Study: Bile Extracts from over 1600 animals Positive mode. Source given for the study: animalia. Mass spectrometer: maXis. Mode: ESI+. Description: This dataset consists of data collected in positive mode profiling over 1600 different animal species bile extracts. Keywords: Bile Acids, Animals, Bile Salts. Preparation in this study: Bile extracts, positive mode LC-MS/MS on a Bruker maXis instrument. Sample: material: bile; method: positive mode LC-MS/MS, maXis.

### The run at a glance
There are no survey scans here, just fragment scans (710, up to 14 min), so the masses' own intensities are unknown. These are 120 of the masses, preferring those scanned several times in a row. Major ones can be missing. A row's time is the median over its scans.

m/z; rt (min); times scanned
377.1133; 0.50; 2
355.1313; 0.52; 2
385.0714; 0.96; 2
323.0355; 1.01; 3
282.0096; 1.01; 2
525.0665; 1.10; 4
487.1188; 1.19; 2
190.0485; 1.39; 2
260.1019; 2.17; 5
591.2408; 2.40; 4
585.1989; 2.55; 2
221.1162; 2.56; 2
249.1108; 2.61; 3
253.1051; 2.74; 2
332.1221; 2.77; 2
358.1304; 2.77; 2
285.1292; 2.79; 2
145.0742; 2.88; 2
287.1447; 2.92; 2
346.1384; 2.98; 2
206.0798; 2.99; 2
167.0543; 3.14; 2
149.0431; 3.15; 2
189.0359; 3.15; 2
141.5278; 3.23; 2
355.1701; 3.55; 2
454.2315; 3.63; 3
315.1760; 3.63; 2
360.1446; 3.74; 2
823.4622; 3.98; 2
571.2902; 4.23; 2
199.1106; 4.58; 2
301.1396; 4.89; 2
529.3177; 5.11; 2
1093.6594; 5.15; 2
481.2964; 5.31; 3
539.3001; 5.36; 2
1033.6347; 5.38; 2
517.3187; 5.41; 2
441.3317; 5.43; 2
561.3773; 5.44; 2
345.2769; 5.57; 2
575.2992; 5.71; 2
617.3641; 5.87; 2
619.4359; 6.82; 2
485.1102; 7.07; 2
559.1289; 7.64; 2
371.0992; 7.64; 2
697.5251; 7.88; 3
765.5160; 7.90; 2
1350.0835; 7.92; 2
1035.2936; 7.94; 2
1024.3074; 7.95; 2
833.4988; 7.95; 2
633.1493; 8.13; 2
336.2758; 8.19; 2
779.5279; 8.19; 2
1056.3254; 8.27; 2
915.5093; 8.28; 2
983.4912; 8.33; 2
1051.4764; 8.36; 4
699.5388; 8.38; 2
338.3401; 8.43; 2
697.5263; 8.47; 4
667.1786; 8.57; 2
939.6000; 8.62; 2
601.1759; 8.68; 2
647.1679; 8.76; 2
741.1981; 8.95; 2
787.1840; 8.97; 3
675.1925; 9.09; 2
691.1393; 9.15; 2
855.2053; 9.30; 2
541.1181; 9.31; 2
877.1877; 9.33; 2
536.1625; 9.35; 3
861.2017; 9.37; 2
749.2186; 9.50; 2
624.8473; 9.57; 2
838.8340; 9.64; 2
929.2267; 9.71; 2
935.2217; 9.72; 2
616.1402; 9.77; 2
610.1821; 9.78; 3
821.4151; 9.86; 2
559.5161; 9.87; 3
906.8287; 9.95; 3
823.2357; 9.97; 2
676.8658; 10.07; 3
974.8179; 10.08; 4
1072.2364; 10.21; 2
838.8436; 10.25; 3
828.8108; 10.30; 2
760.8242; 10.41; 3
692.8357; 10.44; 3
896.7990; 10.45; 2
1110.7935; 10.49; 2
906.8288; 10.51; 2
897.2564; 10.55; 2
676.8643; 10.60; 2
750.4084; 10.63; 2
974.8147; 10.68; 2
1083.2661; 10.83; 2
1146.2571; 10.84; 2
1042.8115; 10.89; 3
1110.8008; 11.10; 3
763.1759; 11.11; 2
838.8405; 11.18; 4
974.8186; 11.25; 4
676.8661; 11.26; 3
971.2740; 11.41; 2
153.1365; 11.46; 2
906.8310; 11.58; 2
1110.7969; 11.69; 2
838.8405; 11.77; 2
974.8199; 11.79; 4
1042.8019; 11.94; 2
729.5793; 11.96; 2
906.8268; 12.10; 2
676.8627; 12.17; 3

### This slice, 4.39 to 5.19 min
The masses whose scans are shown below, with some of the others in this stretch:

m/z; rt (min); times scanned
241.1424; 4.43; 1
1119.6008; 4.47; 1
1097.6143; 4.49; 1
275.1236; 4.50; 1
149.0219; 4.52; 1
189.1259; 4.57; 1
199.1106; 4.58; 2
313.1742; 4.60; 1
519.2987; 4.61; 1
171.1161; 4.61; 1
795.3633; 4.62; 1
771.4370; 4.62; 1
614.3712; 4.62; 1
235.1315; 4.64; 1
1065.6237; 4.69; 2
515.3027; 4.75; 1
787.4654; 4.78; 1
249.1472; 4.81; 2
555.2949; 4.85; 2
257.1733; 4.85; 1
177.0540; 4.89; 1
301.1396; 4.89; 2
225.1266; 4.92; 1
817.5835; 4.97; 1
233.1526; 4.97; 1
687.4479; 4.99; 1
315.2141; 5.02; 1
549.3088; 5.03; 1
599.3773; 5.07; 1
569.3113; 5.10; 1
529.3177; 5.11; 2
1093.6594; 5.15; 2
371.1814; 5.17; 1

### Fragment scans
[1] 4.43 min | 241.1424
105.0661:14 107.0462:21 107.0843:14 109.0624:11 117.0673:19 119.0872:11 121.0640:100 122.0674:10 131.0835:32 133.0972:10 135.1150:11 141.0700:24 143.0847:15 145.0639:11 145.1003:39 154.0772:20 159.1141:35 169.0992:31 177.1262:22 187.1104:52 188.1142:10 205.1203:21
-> Ion C13H21O4+, likely [M+H]+ of C13H20O4; structure open. Confidence 0.78.
Assigned peaks:
  205.1203: C13H17O2+ loss of 2 H2O
  187.1104: C13H15O+ loss of 3 H2O
  177.1262: C12H17O+ loss of CH2O2 + H2O
  145.1003: C11H13+
  145.0639: C10H9O+
  143.0847: C11H11+
  141.0700: C11H9+
  121.0640: C8H9O+ loss of C5H12O3
  107.0843: C8H11+ loss of C5H10O4

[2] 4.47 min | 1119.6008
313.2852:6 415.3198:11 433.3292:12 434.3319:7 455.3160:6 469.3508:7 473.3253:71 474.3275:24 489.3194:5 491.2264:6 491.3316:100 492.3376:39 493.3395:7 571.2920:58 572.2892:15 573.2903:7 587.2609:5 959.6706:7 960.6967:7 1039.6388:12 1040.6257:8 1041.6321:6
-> Tentative composition C54H96NaO18S2+. Confidence 0.74.
Assigned peaks:
  1041.6321: C53H94NaO18+ loss of CH2S2
  1039.6388: C54H96NaO15S+ loss of SO3

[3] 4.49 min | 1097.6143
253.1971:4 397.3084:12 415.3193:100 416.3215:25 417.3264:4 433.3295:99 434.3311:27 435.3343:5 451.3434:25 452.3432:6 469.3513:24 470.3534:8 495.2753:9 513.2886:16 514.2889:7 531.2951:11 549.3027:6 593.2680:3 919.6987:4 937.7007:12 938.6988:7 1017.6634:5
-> Tentative composition C54H97O18S2+. Confidence 0.69.
Assigned peaks:
  1017.6634: C54H97O17+ loss of OS2
  433.3295: C27H45O4+
  397.3084: C27H41O2+

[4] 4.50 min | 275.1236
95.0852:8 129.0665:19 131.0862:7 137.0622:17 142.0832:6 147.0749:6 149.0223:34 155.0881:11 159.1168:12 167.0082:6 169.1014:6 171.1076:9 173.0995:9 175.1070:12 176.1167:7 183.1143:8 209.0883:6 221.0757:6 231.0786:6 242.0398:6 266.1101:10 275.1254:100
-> Precursor loses C6H10O4 to 129.0665. Low-mass fragments fit 169.1014 C13H13+, 159.1168 C12H15+, 147.0749 C5H11N2O3+, 131.0862 C10H11+.

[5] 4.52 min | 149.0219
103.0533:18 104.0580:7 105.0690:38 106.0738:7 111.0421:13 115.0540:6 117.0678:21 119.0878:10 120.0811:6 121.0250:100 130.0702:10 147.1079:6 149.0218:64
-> Ion formula C8H5O3+; adduct and structure open. A better scan would help confirm this.

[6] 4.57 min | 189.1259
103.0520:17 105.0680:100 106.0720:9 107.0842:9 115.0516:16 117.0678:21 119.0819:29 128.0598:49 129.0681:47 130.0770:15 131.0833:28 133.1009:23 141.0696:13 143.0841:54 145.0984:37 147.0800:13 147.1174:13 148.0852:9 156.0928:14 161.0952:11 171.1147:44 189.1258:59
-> Precursor loses H2O to 171.1147, C2H4 to 161.0952, C3H6 to 147.0800, C2H6O to 143.0841. Low-mass fragments fit 147.1174 C11H15+.

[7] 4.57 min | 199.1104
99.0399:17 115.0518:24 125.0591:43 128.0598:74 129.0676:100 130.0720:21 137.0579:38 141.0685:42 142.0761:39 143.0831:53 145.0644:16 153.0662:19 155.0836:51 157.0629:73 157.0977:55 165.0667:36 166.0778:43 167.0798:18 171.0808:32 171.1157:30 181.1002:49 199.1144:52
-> Precursor loses H2O to 181.1002, CO to 171.1157, C3H6 to 157.0629.

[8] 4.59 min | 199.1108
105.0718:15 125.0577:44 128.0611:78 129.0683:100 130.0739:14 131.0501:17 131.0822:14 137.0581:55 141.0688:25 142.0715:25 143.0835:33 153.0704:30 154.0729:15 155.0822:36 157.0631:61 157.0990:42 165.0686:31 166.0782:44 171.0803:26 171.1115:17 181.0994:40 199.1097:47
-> Ion formula C14H15O+; adduct and structure open. Confidence 0.93.
Assigned peaks:
  199.1097: C14H15O+ (precursor)
  181.0994: C14H13+ loss of H2O
  171.0803: C12H11O+ loss of C2H4
  165.0686: C13H9+
  157.0631: C11H9O+ loss of C3H6
  153.0704: C12H9+ loss of C2H6O
  141.0688: C11H9+ loss of C3H6O
  131.0501: C9H7O+ loss of C5H8
  129.0683: C10H9+ loss of C4H6O

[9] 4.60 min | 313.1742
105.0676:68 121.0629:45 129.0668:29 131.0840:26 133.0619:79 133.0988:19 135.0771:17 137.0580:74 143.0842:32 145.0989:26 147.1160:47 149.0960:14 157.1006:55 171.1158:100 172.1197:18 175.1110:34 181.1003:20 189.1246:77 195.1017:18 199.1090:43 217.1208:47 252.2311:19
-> Formula candidates: C15H25N2O5+ 0.32.

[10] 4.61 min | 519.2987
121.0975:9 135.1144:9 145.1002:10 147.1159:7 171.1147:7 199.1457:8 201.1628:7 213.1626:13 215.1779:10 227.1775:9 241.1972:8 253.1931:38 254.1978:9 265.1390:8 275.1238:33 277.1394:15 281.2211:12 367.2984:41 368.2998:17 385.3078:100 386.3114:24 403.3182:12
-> Ion formula C26H47O8S+; adduct and structure open. A better scan would help confirm this. Much of the strong signal is not assigned to this ion.

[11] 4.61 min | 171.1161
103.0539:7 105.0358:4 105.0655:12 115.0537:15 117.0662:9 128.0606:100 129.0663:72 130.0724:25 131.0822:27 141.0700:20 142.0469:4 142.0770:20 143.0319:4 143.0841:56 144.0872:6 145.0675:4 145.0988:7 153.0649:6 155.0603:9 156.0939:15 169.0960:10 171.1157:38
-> Ion formula C13H15+; adduct and structure open. Possibly formed in the source. Confidence 0.95.
Assigned peaks:
  171.1157: C13H15+ (precursor)
  143.0841: C11H11+ loss of C2H4
  141.0700: C11H9+ loss of C2H6
  115.0537: C9H7+ loss of C4H8
  103.0539: C8H7+ loss of C5H8

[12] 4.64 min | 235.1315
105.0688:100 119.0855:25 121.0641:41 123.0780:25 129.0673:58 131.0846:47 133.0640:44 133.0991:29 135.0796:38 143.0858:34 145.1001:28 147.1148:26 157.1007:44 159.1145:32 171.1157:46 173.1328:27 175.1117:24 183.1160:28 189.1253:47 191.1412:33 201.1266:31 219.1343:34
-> Ion C14H19O3+, likely [M+H]+ of C14H18O3; structure open. Confidence 0.72.
Assigned peaks:
  191.1412: C13H19O+ loss of CO2
  189.1253: C13H17O+ loss of CH2O2
  175.1117: C12H15O+ loss of C2H4O2
  173.1328: C13H17+ loss of CH2O3
  171.1157: C13H15+ loss of CH2O2 + H2O
  157.1007: C12H13+ loss of C2H6O3
  145.1001: C11H13+ loss of C3H6O3
  143.0858: C11H11+ loss of C3H8O3
  135.0796: C9H11O+ loss of C5H8O2
  133.0640: C9H9O+ loss of C5H10O2
  131.0846: C10H11+ loss of C4H8O3
  121.0641: C8H9O+ loss of C6H10O2
  119.0855: C9H11+ loss of C5H8O3
  105.0688: C8H9+ loss of C6H10O3

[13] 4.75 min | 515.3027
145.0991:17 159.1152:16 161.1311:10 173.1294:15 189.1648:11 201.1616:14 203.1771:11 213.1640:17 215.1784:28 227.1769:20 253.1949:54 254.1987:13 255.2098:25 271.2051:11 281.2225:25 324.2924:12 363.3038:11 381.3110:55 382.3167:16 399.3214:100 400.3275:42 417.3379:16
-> Ion formula C27H47O7S+; adduct and structure open. A better scan would help confirm this. Much of the strong signal is not assigned to this ion.

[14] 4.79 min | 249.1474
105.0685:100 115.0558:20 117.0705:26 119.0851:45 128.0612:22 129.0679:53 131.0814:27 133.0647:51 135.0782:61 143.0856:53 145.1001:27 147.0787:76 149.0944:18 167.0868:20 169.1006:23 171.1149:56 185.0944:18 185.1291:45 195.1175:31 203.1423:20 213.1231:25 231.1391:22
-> Ion C15H21O3+, likely [M+H]+ of C15H20O3; structure open. Confidence 0.70.
Assigned peaks:
  231.1391: C15H19O2+ loss of H2O
  203.1423: C14H19O+ loss of CH2O2
  195.1175: C15H15+ loss of 3 H2O
  185.0944: C13H13O+
  171.1149: C13H15+ loss of C2H6O3
  169.1006: C13H13+
  167.0868: C13H11+
  149.0944: C10H13O+ loss of C5H8O2
  147.0787: C10H11O+ loss of C5H10O2
  145.1001: C11H13+ loss of C4H8O3
  143.0856: C11H11+ loss of C4H10O3
  133.0647: C9H9O+ loss of C6H12O2
  119.0851: C9H11+ loss of C6H10O3
  117.0705: C9H9+ loss of C6H12O3
  105.0685: C8H9+ loss of C7H12O3

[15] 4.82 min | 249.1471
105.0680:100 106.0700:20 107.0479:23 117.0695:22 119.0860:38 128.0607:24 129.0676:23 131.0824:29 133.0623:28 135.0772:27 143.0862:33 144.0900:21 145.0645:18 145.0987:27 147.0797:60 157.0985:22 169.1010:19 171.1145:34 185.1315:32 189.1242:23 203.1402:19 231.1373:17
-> Ion formula C15H21O3+; adduct and structure open. A better scan would help confirm this. Much of the strong signal is not assigned to this ion.

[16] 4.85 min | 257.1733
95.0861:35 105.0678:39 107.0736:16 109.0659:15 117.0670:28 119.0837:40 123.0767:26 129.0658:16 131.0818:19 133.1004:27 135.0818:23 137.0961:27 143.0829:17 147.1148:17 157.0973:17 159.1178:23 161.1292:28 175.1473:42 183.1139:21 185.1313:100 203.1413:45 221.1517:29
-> Tentative composition C14H25O4+. This spectrum alone may not be enough to confirm it. Confidence 0.62.
Assigned peaks:
  221.1517: C14H21O2+ loss of 2 H2O
  203.1413: C14H19O+ loss of 3 H2O
  185.1313: C14H17+
  175.1473: C13H19+
  159.1178: C12H15+
  137.0961: C9H13O+ loss of C5H12O3
  133.1004: C10H13+
  109.0659: C7H9O+ loss of C7H16O3
  95.0861: C7H11+ loss of C7H14O4

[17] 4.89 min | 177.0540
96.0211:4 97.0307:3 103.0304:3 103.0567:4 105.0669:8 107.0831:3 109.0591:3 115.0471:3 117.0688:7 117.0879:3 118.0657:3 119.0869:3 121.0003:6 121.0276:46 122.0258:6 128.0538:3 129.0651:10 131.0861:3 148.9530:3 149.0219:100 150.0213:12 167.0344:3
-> Ion formula C10H9O3+; adduct and structure open. A better scan would help confirm this. Confidence 0.98.
Assigned peaks:
  149.0219: C8H5O3+ loss of C2H4
  121.0276: C7H5O2+ loss of C3H4O
Ranked candidates for C10H10O4 [M+H-H2O]+:
  Monoethyl phthalate, CCOC(=O)c1ccccc1C(=O)O 0.32
  something else 0.68

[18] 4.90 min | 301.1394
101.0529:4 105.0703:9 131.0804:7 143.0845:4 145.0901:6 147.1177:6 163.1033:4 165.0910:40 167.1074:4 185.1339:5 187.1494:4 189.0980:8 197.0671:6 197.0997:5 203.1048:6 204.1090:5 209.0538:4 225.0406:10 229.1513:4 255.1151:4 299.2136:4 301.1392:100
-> Tentative composition C16H22NaO4+. Another ion of the same compound would help confirm this. Confidence 0.88.
Assigned peaks:
  301.1392: C16H22NaO4+ (precursor)
  187.1494: C14H19+ loss of C2H3NaO4
  185.1339: C14H17+ loss of C2H5NaO4
  167.1074: C10H15O2+ loss of C6H7NaO2
  165.0910: C10H13O2+ loss of C6H9NaO2
  147.1177: C11H15+ loss of C5H7NaO4
  143.0845: C11H11+ loss of C5H11NaO4
  105.0703: C8H9+ loss of C8H13NaO4

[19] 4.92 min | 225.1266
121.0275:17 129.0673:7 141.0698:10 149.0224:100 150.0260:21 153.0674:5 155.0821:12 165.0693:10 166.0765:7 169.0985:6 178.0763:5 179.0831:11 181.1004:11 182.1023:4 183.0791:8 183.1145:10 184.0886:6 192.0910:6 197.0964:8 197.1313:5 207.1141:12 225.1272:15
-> Tentative composition C16H17O+. Much of the strong signal is not assigned to this ion.

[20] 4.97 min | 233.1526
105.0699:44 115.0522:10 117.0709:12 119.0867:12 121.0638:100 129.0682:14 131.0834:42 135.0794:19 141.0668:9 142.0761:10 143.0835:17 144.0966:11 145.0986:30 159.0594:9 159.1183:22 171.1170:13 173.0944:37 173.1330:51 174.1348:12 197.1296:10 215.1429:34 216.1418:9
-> Ion formula C15H21O2+; adduct and structure open. Confidence 1.00.
Assigned peaks:
  215.1429: C15H19O+ loss of H2O
  173.1330: C13H17+ loss of C2H4O2
  173.0944: C12H13O+ loss of C3H8O
  171.1170: C13H15+ loss of C2H6O2
  135.0794: C9H11O+ loss of C6H10O
  129.0682: C10H9+ loss of C5H12O2
  121.0638: C8H9O+ loss of C7H12O
  119.0867: C9H11+ loss of C6H10O2
  117.0709: C9H9+ loss of C6H12O2
  105.0699: C8H9+ loss of C7H12O2

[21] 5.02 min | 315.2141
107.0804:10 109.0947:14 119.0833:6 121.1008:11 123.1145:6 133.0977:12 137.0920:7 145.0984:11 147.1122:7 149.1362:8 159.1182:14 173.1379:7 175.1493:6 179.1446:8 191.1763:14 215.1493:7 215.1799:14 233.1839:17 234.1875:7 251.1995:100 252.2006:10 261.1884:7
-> Tentative composition C17H31O5+. Confidence 0.61.
Assigned peaks:
  251.1995: C16H27O2+ loss of CH2O2 + H2O
  215.1799: C16H23+
  121.1008: C9H13+ loss of C8H18O5

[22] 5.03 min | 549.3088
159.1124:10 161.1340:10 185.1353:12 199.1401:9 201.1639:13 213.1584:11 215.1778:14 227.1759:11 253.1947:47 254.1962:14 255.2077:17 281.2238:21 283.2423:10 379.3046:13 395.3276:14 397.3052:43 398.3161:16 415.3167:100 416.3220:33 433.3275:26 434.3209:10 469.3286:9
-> Ion formula C27H49O9S+; adduct and structure open. A better scan would help confirm this. Much of the strong signal is not assigned to this ion.

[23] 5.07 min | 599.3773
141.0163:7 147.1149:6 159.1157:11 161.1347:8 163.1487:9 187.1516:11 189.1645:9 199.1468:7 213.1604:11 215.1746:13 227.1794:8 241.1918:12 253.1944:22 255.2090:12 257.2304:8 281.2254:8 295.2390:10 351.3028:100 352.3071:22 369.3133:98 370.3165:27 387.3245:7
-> Ion C32H55O10+, likely [M+H]+ of C32H54O10; structure open.

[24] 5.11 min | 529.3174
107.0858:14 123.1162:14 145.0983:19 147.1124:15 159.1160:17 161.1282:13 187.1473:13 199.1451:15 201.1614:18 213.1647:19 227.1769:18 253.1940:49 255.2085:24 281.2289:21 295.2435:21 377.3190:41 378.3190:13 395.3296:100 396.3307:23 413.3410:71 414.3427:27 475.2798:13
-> Ion formula C28H49O7S+; adduct and structure open. Confidence 0.99.
Assigned peaks:
  413.3410: C25H49O2S+ loss of C3O5
  295.2435: C19H35S+
  281.2289: C18H33S+
  255.2085: C19H27+
  253.1940: C19H25+
  227.1769: C17H23+
  213.1647: C16H21+
  187.1473: C14H19+
  159.1160: C12H15+
  123.1162: C9H15+
  107.0858: C8H11+

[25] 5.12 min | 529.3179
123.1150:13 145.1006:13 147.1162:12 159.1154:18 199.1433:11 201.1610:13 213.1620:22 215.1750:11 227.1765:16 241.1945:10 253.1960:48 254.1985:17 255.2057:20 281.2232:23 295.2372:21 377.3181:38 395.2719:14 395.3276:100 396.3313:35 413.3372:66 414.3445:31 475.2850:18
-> Tentative composition C28H49O7S+. A better scan would help confirm this. Much of the strong signal is not assigned to this ion.

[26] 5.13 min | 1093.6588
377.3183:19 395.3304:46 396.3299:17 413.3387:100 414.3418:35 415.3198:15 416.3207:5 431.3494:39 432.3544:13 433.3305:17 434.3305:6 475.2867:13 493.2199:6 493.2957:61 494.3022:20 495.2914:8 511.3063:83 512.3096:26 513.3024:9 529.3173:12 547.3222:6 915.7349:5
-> Tentative composition C56H101O16S2+. Another ion of the same compound would help confirm this. Confidence 0.88.
Assigned peaks:
  431.3494: C28H47O3+
  413.3387: C28H45O2+
  377.3183: C28H41+

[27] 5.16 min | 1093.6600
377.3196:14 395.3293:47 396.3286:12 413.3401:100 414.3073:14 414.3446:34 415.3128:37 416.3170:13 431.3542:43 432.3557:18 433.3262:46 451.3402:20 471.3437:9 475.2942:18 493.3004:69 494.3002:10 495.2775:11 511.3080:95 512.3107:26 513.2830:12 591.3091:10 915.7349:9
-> Tentative composition C56H101O16S2+. Another ion of the same compound would help confirm this. Confidence 0.89.
Assigned peaks:
  471.3437: C30H47O4+
  395.3293: C28H43O+

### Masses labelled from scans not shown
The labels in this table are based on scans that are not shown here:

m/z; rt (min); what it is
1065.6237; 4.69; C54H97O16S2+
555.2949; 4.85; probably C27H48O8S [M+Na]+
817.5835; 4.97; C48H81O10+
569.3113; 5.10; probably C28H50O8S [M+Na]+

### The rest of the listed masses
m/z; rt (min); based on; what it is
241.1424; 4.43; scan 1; probably C13H20O4 [M+H]+
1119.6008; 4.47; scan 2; tentatively C54H96NaO18S2+
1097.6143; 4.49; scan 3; tentatively C54H97O18S2+
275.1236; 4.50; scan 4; no label
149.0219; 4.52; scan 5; probably C8H5O3+
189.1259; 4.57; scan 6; no label
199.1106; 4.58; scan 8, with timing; probably [M+H-2H2O]+ of the molecule that gives 235.1315 (C14H18O3)
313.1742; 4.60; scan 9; no label
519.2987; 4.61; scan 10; probably C26H47O8S+ (the spectrum may be mixed)
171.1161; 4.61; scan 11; probably C13H15+
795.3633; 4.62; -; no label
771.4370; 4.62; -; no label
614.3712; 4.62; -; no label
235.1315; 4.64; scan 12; probably C14H18O3 [M+H]+
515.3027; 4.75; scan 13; probably C27H47O7S+ (the spectrum may be mixed)
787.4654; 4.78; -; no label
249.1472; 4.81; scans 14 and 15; probably C15H20O3 [M+H]+
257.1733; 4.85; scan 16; tentatively C14H25O4+
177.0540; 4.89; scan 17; probably C10H9O3+
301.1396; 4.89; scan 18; tentatively C16H22NaO4+
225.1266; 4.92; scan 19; tentatively C16H17O+ (the spectrum may be mixed)
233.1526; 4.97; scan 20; C15H21O2+
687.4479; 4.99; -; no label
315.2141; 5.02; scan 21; tentatively C17H31O5+
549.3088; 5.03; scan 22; probably C27H49O9S+ (the spectrum may be mixed)
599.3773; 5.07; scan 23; probably C32H54O10 [M+H]+
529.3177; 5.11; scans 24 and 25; C28H49O7S+
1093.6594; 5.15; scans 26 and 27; tentatively C56H101O16S2+
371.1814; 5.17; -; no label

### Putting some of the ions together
- At 4.64 min, 2 masses probably come from one molecule, C14H18O3: 235.1315 [M+H]+ and 199.1106 [M+H-2H2O]+.